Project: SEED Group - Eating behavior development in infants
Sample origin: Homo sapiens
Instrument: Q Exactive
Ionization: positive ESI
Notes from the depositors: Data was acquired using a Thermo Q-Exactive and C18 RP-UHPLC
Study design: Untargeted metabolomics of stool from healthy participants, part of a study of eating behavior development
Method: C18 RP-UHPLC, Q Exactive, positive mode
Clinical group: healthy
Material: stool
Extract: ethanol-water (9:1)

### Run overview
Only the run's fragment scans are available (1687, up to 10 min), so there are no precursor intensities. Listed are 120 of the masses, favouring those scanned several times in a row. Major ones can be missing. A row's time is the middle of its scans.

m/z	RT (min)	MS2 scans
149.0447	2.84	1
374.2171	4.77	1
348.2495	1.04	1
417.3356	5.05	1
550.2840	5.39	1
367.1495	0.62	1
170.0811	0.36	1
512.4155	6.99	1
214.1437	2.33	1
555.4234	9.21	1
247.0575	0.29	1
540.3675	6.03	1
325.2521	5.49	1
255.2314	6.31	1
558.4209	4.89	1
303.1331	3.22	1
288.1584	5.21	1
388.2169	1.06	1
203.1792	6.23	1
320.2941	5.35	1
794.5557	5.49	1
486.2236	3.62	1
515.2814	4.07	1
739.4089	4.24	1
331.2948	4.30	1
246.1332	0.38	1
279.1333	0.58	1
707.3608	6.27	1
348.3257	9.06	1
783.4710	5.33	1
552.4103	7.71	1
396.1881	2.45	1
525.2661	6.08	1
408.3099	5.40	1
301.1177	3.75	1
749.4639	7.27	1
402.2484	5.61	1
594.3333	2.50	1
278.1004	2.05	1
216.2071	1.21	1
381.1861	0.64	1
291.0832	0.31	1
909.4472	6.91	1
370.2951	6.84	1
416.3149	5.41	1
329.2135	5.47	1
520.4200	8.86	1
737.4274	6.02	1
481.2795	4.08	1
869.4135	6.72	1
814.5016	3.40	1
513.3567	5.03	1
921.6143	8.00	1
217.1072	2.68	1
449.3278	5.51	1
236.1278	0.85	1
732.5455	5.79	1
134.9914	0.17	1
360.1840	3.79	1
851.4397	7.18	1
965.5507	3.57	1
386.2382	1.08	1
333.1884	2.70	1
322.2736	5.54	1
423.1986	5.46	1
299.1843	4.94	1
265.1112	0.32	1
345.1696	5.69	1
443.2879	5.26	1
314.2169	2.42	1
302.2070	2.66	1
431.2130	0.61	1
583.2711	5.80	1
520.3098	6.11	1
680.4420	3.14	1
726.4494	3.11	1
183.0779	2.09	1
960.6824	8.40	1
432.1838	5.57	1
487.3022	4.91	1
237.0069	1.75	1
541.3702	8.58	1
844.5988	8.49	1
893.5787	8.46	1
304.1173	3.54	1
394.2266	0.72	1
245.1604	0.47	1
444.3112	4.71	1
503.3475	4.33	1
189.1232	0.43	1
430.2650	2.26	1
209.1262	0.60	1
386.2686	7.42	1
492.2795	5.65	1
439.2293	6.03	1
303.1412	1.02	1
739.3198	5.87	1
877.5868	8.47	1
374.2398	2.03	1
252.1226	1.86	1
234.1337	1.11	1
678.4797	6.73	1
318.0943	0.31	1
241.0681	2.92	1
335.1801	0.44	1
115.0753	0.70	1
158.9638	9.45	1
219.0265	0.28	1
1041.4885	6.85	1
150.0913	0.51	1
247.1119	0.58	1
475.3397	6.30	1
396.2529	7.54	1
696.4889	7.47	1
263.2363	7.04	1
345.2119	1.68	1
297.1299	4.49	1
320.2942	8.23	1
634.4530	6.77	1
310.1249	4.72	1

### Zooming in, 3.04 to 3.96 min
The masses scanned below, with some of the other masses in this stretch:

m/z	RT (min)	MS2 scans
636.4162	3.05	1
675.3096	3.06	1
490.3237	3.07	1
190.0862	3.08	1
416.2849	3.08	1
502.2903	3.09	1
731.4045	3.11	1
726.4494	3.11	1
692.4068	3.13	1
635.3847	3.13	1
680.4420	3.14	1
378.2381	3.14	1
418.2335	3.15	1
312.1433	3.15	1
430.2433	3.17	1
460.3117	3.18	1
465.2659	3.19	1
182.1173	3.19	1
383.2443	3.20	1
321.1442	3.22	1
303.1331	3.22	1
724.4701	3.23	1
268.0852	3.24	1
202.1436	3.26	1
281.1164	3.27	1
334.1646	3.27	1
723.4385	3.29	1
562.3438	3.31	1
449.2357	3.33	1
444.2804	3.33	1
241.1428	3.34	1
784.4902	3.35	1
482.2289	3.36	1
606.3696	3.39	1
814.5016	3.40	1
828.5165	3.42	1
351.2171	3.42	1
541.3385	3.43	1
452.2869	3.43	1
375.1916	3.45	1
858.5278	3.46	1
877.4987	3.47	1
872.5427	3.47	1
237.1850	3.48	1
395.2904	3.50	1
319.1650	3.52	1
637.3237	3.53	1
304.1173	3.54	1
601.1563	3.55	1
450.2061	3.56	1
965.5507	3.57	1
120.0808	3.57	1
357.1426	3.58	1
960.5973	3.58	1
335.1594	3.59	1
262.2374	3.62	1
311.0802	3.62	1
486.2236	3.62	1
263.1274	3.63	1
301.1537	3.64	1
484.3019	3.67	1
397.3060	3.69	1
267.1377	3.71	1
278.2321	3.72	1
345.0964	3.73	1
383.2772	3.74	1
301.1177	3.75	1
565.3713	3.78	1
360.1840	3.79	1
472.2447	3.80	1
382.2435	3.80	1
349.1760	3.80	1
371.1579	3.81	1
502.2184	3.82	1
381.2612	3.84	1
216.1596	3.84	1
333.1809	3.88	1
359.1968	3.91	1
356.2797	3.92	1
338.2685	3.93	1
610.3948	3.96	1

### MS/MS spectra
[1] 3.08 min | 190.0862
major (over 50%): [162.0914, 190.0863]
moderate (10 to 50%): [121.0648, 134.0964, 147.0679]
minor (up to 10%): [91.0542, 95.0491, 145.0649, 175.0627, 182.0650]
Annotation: Ion formula C11H12NO2+; adduct and structure open.

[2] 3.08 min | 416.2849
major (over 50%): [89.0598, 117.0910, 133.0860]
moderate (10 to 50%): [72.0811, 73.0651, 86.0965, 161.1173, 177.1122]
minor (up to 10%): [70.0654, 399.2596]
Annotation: Peaks explained: 133.0860 C6H13O3+, 117.0910 C6H13O2+, 89.0598 C4H9O2+, 73.0651 C4H9O+. Ion formula C18H42NO9+; adduct and structure open. Likely class: Organooxygen compounds.

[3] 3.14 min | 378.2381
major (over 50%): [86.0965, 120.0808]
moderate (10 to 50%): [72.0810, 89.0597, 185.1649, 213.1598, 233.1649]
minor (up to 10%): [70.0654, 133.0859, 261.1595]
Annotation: Likely formula C20H31N3O4 ([M+H]+, ion C20H32N3O4+).
Ranked candidates for C20H31N3O4 [M+H]+: Ile-Phe-Val, CCC(C)C(N)C(=O)NC(Cc1ccccc1)C(=O)NC(C(=O)O)C(C)C: 23% | Leu-Phe-Val, CC(C)CC(N)C(=O)NC(Cc1ccccc1)C(=O)NC(C(=O)O)C(C)C: 5% | Leu-Val-Phe, CC(C)CC(N)C(=O)NC(C(=O)NC(Cc1ccccc1)C(=O)O)C(C)C: 4% | not listed: 68%

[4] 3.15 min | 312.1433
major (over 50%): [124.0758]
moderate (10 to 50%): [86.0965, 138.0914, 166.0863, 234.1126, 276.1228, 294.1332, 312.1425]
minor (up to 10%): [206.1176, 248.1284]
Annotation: Ion formula C15H22NO6+; adduct and structure open.

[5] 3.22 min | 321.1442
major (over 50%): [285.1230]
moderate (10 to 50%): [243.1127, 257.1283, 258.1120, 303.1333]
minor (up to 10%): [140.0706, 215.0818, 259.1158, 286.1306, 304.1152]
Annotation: Likely formula C16H20N2O5 ([M+H]+, ion C16H21N2O5+).

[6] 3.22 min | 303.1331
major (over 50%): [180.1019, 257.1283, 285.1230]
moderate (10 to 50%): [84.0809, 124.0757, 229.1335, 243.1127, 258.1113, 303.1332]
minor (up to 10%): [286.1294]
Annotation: Appears at about the same time as scan 5, and the two masses fit one molecule, C16H20N2O5, as [M+H]+ there and [M+H-H2O]+ here. So this ion is probably C16H19N2O4+.

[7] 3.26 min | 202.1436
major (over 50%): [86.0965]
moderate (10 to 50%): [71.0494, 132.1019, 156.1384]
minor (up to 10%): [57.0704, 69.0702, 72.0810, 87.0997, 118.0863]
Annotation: Likely formula C10H19NO3 ([M+H]+, ion C10H20NO3+).

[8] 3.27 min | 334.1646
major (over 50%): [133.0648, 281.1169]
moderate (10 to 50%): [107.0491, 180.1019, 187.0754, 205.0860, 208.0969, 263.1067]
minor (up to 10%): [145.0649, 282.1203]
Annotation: Ion formula C18H24NO5+; adduct and structure open.

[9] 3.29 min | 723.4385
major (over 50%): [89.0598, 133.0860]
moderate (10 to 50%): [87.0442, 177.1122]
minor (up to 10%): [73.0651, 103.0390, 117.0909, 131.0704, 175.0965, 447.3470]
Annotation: C32H66O17, seen as [M+H]+; assigned to HO-PEG16-OH, OCCOCCOCCOCCOCCOCCOCCOCCOCCOCCOCCOCCOCCOCCOCCOCCO. Likely class: Organooxygen compounds.
Ranked candidates for C32H66O17 [M+H]+: HO-PEG16-OH, OCCOCCOCCOCCOCCOCCOCCOCCOCCOCCOCCOCCOCCOCCOCCOCCO: 95% | not listed: 5%

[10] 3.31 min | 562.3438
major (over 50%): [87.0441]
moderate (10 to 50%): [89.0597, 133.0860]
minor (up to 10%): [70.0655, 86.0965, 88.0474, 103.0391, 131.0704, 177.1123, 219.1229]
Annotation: Likely formula C24H48O13 ([M+NH4]+, ion C24H52NO13+). Likely class: Organooxygen compounds.
Ranked candidates for C24H48O13 [M+NH4]+: CC(=O)OCCOCCOCCOCCOCCOCCOCCOCCOCCOCCOCCO (in silico): 22% | not listed: 78%

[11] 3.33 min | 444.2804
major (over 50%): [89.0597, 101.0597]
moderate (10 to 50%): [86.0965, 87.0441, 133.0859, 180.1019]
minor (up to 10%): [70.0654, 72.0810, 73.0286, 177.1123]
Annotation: Likely formula C19H38O10 ([M+NH4]+, ion C19H42NO10+).
Ranked candidates for C19H38O10 [M+NH4]+: CCOC(=O)CCOCCOCCOCCOCCOCCOCCOCCO: 18% | OCCOCCOCCOCCOCCOCCOCCOCCOCC1CO1: 7% | CC(=O)COCCOCCOCCOCCOCCOCCOCCOCCO (in silico): 4% | CCC(=O)OCCOCCOCCOCCOCCOCCOCCOCCO (in silico): 3% | not listed: 68%

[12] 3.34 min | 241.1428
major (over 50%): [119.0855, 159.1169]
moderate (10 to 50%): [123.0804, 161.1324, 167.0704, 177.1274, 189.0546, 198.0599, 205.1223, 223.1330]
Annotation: Assigned product ions: 223.1330 C13H19O3+, 205.1223 C13H17O2+, 159.1169 C12H15+, 119.0855 C9H11+. Likely formula C13H20O4 ([M+H]+, ion C13H21O4+).

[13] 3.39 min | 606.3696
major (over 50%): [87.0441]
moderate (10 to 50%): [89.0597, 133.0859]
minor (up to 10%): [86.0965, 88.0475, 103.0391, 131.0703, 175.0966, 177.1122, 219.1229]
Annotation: Likely formula C26H52O14 ([M+NH4]+, ion C26H56NO14+). Likely class: Carboxylic acids and derivatives.
Ranked candidates for C26H52O14 [M+NH4]+: CC(=O)OCCOCCOCCOCCOCCOCCOCCOCCOCCOCCOCCOCCO (in silico): 23% | not listed: 77%

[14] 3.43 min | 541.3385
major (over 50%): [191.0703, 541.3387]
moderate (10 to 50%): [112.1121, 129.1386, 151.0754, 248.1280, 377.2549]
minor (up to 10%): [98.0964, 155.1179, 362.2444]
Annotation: Likely formula C30H44N4O5 ([M+H]+, ion C30H45N4O5+).

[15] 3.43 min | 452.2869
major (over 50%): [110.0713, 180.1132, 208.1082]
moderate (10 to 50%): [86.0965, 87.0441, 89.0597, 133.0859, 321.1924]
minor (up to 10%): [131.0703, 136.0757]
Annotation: Small ions: 136.0757 C8H10NO+, 133.0859 C6H13O3+, 89.0597 C4H9O2+, 87.0441 C4H7O2+, 86.0965 C5H12N+.

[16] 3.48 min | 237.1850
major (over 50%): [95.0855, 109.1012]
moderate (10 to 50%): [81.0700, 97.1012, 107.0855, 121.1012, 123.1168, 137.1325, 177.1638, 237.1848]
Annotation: Peaks explained: 109.1012 C8H13+, 95.0855 C7H11+. Likely formula C15H24O2 ([M+H]+, ion C15H25O2+).

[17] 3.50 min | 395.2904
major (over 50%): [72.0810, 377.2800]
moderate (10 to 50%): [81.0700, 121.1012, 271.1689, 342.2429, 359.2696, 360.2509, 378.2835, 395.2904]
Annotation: Ion formula C22H39N2O4+; adduct and structure open.

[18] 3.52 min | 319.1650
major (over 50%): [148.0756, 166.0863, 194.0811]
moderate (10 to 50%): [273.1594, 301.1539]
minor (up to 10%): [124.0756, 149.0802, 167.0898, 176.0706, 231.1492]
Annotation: Ion formula C17H23N2O4+; adduct and structure open.

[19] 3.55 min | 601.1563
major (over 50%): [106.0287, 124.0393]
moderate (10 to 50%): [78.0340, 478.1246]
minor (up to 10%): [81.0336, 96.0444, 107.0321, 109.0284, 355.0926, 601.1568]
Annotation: Peaks explained: 478.1246 C24H20N3O8+, 124.0393 C6H6NO2+, 109.0284 C6H5O2+, 106.0287 C6H4NO+, 78.0340 C5H4N+. Level 3: C30H24N4O10 | [M+H]+ | Nicofuranose or isomer | O=C(OCC1OC(O)(COC(=O)c2cccnc2)C(OC(=O)c2cccnc2)C1OC(=O)c1cccnc1)c1cccnc1

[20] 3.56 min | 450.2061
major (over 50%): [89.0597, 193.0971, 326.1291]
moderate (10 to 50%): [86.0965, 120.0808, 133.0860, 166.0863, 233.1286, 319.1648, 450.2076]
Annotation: Ranked ion formulas (unconfirmed): C22H32N3O5S+ 0.12. Small ions: 133.0860 C6H13O3+, 120.0808 C8H10N+, 89.0597 C4H9O2+, 86.0965 C5H12N+.

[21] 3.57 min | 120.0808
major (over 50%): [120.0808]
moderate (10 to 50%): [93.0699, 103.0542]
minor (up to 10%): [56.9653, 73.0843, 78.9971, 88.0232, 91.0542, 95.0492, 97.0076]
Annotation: Fragment formulas: 103.0542 C8H7+, 93.0699 C7H9+. Ion formula C8H10N+; adduct and structure open. May be an in-source fragment.

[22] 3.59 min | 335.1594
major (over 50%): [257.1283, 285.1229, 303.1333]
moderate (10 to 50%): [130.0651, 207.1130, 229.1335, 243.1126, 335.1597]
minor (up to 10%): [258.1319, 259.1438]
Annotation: Likely formula C17H22N2O5 ([M+H]+, ion C17H23N2O5+).

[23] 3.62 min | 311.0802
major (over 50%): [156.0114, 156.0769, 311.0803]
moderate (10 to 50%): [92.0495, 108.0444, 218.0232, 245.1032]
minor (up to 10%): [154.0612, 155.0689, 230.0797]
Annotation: Putatively Sulfadimethoxine (C12H14N4O4S, [M+H]+): COc1cc(NS(=O)(=O)c2ccc(N)cc2)nc(OC)n1 The spectrum does not separate it from Sulfadoxine (COc1ncnc(NS(=O)(=O)c2ccc(N)cc2)c1OC). Class: Benzenoids > Benzene and substituted derivatives.

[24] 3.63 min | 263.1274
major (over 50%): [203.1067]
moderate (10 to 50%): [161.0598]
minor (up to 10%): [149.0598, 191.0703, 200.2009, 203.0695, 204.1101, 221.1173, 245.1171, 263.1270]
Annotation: Ion formula C15H19O4+; adduct and structure open.

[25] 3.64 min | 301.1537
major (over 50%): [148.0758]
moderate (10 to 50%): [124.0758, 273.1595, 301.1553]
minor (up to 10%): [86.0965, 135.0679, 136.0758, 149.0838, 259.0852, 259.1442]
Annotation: Ion formula C17H21N2O3+; adduct and structure open.

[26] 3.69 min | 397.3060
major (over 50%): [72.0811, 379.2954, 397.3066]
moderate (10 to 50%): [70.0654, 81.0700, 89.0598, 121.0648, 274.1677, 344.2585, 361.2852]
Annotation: Likely formula C22H40N2O4 ([M+H]+, ion C22H41N2O4+).

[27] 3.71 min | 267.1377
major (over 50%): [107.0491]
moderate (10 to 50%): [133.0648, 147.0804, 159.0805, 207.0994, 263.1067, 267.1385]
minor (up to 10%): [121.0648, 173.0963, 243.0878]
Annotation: Assigned ions: 147.0804 C10H11O+, 133.0648 C9H9O+, 107.0491 C7H7O+. Likely formula C18H18O2 ([M+H]+, ion C18H19O2+).
Ranked candidates for C18H18O2 [M+H]+: 4b,5,6,10b,11,12-hexahydrochrysene-2,8-diol, Oc1ccc2c(c1)CCC1c3ccc(O)cc3CCC21: 8% | Oc1ccc2c(c1)CCC1(C2)Cc2ccc(O)cc2C1: 5% | Oc1ccc2c(c1)CC1(CC2)Cc2ccc(O)cc2C1: 4% | not listed: 83%

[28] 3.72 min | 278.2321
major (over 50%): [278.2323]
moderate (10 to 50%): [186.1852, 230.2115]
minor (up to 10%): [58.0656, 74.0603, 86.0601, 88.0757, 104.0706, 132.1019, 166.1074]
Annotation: Fragments: 230.2115 C13H28NO2+, 186.1852 C11H24NO+, 88.0757 C4H10NO+, 86.0601 C4H8NO+. Likely formula C14H31NO4 ([M+H]+, ion C14H32NO4+). Likely class: Organonitrogen compounds.
Ranked candidates for C14H31NO4 [M+H]+: CCCCCCCC[N+]([O-])(CCO)CCOCCO (in silico): 18% | 3-[2,3-dihydroxypropyl(octyl)amino]propane-1,2-diol, CCCCCCCCN(CC(O)CO)CC(O)CO: 4% | not listed: 78%

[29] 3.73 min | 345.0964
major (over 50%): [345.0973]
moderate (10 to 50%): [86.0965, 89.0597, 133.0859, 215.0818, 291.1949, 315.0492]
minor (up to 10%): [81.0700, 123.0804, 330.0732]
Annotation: Small ions: 133.0859 C6H13O3+, 123.0804 C8H11O+, 89.0597 C4H9O2+, 86.0965 C5H12N+, 81.0700 C6H9+.

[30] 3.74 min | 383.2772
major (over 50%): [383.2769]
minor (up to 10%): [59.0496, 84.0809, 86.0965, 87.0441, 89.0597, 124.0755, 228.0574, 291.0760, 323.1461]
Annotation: Small ions: 89.0597 C4H9O2+, 87.0441 C4H7O2+, 86.0965 C5H12N+, 84.0809 C5H10N+, 59.0496 C3H7O+.

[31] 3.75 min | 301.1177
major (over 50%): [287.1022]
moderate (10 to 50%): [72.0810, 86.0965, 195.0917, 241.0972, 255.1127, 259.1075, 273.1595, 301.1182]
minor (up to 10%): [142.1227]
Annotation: Likely formula C16H16N2O4 ([M+H]+, ion C16H17N2O4+).
Ranked candidates for C16H16N2O4 [M+H]+: COC(=O)c1ccc(NC(Cc2ccccc2)C(=O)O)cn1 (in silico): 16% | not listed: 84%

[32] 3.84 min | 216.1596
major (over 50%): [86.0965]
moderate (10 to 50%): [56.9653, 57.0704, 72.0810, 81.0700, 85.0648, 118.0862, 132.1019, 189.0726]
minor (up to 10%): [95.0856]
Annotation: Ion formula C11H22NO3+; adduct and structure open.

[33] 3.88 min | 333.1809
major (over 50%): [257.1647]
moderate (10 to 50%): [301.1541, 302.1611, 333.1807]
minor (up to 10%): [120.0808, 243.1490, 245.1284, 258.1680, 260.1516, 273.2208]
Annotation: Likely formula C18H24N2O4 ([M+H]+, ion C18H25N2O4+).

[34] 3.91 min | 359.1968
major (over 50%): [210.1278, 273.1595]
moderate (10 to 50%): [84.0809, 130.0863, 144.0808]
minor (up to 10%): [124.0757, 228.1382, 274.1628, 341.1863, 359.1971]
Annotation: Ion formula C20H27N2O4+; adduct and structure open.

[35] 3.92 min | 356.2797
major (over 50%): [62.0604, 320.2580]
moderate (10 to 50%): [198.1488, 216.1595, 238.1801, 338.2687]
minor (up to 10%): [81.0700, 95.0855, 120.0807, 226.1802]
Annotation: Assigned product ions: 320.2580 C20H34NO2+, 238.1801 C14H24NO2+, 62.0604 C2H8NO+. Likely formula C20H37NO4 ([M+H]+, ion C20H38NO4+). Likely class: Organonitrogen compounds.

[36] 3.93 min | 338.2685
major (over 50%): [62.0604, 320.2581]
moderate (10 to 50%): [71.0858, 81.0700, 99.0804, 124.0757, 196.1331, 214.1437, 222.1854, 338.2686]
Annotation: Comes out with scan 35, and together they fit one molecule, C20H37NO4, as [M+H]+ there and [M+H-H2O]+ here. The ion is then C20H36NO3+.

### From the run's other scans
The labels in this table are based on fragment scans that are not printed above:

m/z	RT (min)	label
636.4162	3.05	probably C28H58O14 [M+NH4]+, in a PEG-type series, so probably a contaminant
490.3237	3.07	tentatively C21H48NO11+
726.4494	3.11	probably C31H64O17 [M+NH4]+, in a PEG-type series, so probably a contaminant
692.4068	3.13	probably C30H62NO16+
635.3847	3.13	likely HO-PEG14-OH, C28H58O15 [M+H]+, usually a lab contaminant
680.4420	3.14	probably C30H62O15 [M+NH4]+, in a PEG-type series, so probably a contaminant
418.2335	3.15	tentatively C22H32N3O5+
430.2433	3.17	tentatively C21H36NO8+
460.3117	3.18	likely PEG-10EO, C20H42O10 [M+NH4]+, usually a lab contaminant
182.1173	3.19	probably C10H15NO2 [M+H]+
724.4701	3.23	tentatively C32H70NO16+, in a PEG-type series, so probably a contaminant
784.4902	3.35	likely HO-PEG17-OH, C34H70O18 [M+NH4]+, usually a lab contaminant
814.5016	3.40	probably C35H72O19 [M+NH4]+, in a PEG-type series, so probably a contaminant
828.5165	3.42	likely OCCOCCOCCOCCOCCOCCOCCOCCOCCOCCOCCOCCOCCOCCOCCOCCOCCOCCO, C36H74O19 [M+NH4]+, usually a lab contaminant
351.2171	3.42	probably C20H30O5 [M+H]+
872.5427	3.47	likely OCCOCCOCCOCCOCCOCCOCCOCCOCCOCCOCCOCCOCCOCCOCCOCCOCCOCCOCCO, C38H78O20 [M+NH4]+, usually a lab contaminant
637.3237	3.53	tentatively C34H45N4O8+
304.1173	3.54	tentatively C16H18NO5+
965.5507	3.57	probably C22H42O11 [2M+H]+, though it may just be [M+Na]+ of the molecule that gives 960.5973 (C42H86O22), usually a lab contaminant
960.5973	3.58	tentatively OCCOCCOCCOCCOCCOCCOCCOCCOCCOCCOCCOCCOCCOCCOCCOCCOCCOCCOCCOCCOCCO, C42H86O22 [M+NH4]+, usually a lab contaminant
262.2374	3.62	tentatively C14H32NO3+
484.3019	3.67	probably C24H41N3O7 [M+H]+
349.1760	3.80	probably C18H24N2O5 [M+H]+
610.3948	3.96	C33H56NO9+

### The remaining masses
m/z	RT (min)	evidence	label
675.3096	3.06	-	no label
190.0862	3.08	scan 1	C11H12NO2+
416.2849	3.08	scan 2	C18H42NO9+
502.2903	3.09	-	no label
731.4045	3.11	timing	probably [M+Na]+ of the molecule that gives 726.4494 (C31H64O17), in a PEG-type series, so probably a contaminant
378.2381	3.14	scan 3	probably C20H31N3O4 [M+H]+
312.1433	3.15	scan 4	C15H22NO6+
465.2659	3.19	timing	probably [M+Na]+ of the molecule that gives 460.3117 (likely PEG-10EO), usually a lab contaminant
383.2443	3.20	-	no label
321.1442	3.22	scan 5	probably C16H20N2O5 [M+H]+
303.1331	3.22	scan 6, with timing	probably [M+H-H2O]+ of the molecule that gives 321.1442 (C16H20N2O5)
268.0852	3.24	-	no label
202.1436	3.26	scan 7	probably C10H19NO3 [M+H]+
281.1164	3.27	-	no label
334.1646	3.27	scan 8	C18H24NO5+
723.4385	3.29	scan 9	HO-PEG16-OH, C32H66O17 [M+H]+, usually a lab contaminant
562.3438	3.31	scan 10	probably C24H48O13 [M+NH4]+
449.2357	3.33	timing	probably [M+Na]+ of the molecule that gives 444.2804 (C19H38O10)
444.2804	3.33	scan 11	probably C19H38O10 [M+NH4]+
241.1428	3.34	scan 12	probably C13H20O4 [M+H]+
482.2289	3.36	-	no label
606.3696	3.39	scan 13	probably C26H52O14 [M+NH4]+
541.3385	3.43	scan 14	probably C30H44N4O5 [M+H]+
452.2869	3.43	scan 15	no label
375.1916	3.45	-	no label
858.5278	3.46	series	probably an ethoxylated polymer, in a series 44.026 Da apart in neutral mass
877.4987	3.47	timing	probably [M+Na]+ of the molecule that gives 872.5427 (C38H78O20), usually a lab contaminant
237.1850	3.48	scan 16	probably C15H24O2 [M+H]+
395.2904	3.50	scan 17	C22H39N2O4+
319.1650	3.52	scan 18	C17H23N2O4+
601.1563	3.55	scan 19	tentatively Nicofuranose or an isomer, C30H24N4O10 [M+H]+
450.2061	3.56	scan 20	no label
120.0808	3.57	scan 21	C8H10N+
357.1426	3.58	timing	probably [M+Na]+ of the molecule that gives 335.1594 (C17H22N2O5)
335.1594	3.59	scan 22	probably C17H22N2O5 [M+H]+
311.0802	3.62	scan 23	putatively Sulfadimethoxine or an isomer, C12H14N4O4S [M+H]+, often an added standard
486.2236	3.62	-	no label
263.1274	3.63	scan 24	C15H19O4+
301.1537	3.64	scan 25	C17H21N2O3+
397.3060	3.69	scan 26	probably C22H40N2O4 [M+H]+
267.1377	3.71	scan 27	probably C18H18O2 [M+H]+
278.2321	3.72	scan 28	probably C14H31NO4 [M+H]+
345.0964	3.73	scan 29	no label
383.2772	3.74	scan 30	no label
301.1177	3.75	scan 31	probably C16H16N2O4 [M+H]+
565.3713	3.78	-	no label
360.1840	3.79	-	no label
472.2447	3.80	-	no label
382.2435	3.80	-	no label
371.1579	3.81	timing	probably [M+Na]+ of the molecule that gives 349.1760 (C18H24N2O5)
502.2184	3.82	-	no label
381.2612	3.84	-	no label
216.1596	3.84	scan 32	C11H22NO3+
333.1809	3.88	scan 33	probably C18H24N2O4 [M+H]+
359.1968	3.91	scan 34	C20H27N2O4+
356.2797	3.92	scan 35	probably C20H37NO4 [M+H]+
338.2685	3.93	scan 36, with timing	probably [M+H-H2O]+ of the molecule that gives 356.2797 (C20H37NO4)

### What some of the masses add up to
- At 3.11 min, 2 masses probably come from one molecule, C31H64O17, in a PEG-type series, so probably a contaminant: 726.4494 [M+NH4]+ and 731.4045 [M+Na]+.
- At 3.18 min, 2 masses probably come from one molecule, likely PEG-10EO (C20H42O10), usually a lab contaminant: 460.3117 [M+NH4]+ and 465.2659 [M+Na]+.
- At 3.22 min, 2 masses probably come from one molecule, C16H20N2O5: 321.1442 [M+H]+ and 303.1331 [M+H-H2O]+.
- At 3.33 min, 2 masses probably come from one molecule, C19H38O10: 444.2804 [M+NH4]+ and 449.2357 [M+Na]+.
- At 3.47 min, 2 masses probably come from one molecule, likely OCCOCCOCCOCCOCCOCCOCCOCCOCCOCCOCCOCCOCCOCCOCCOCCOCCOCCOCCO (C38H78O20), usually a lab contaminant: 872.5427 [M+NH4]+ and 877.4987 [M+Na]+.
- At 3.59 min, 2 masses probably come from one molecule, C17H22N2O5: 335.1594 [M+H]+ and 357.1426 [M+Na]+.
- At 3.80 min, 2 masses probably come from one molecule, C18H24N2O5: 349.1760 [M+H]+ and 371.1579 [M+Na]+.
- At 3.92 min, 2 masses probably come from one molecule, C20H37NO4: 356.2797 [M+H]+ and 338.2685 [M+H-H2O]+.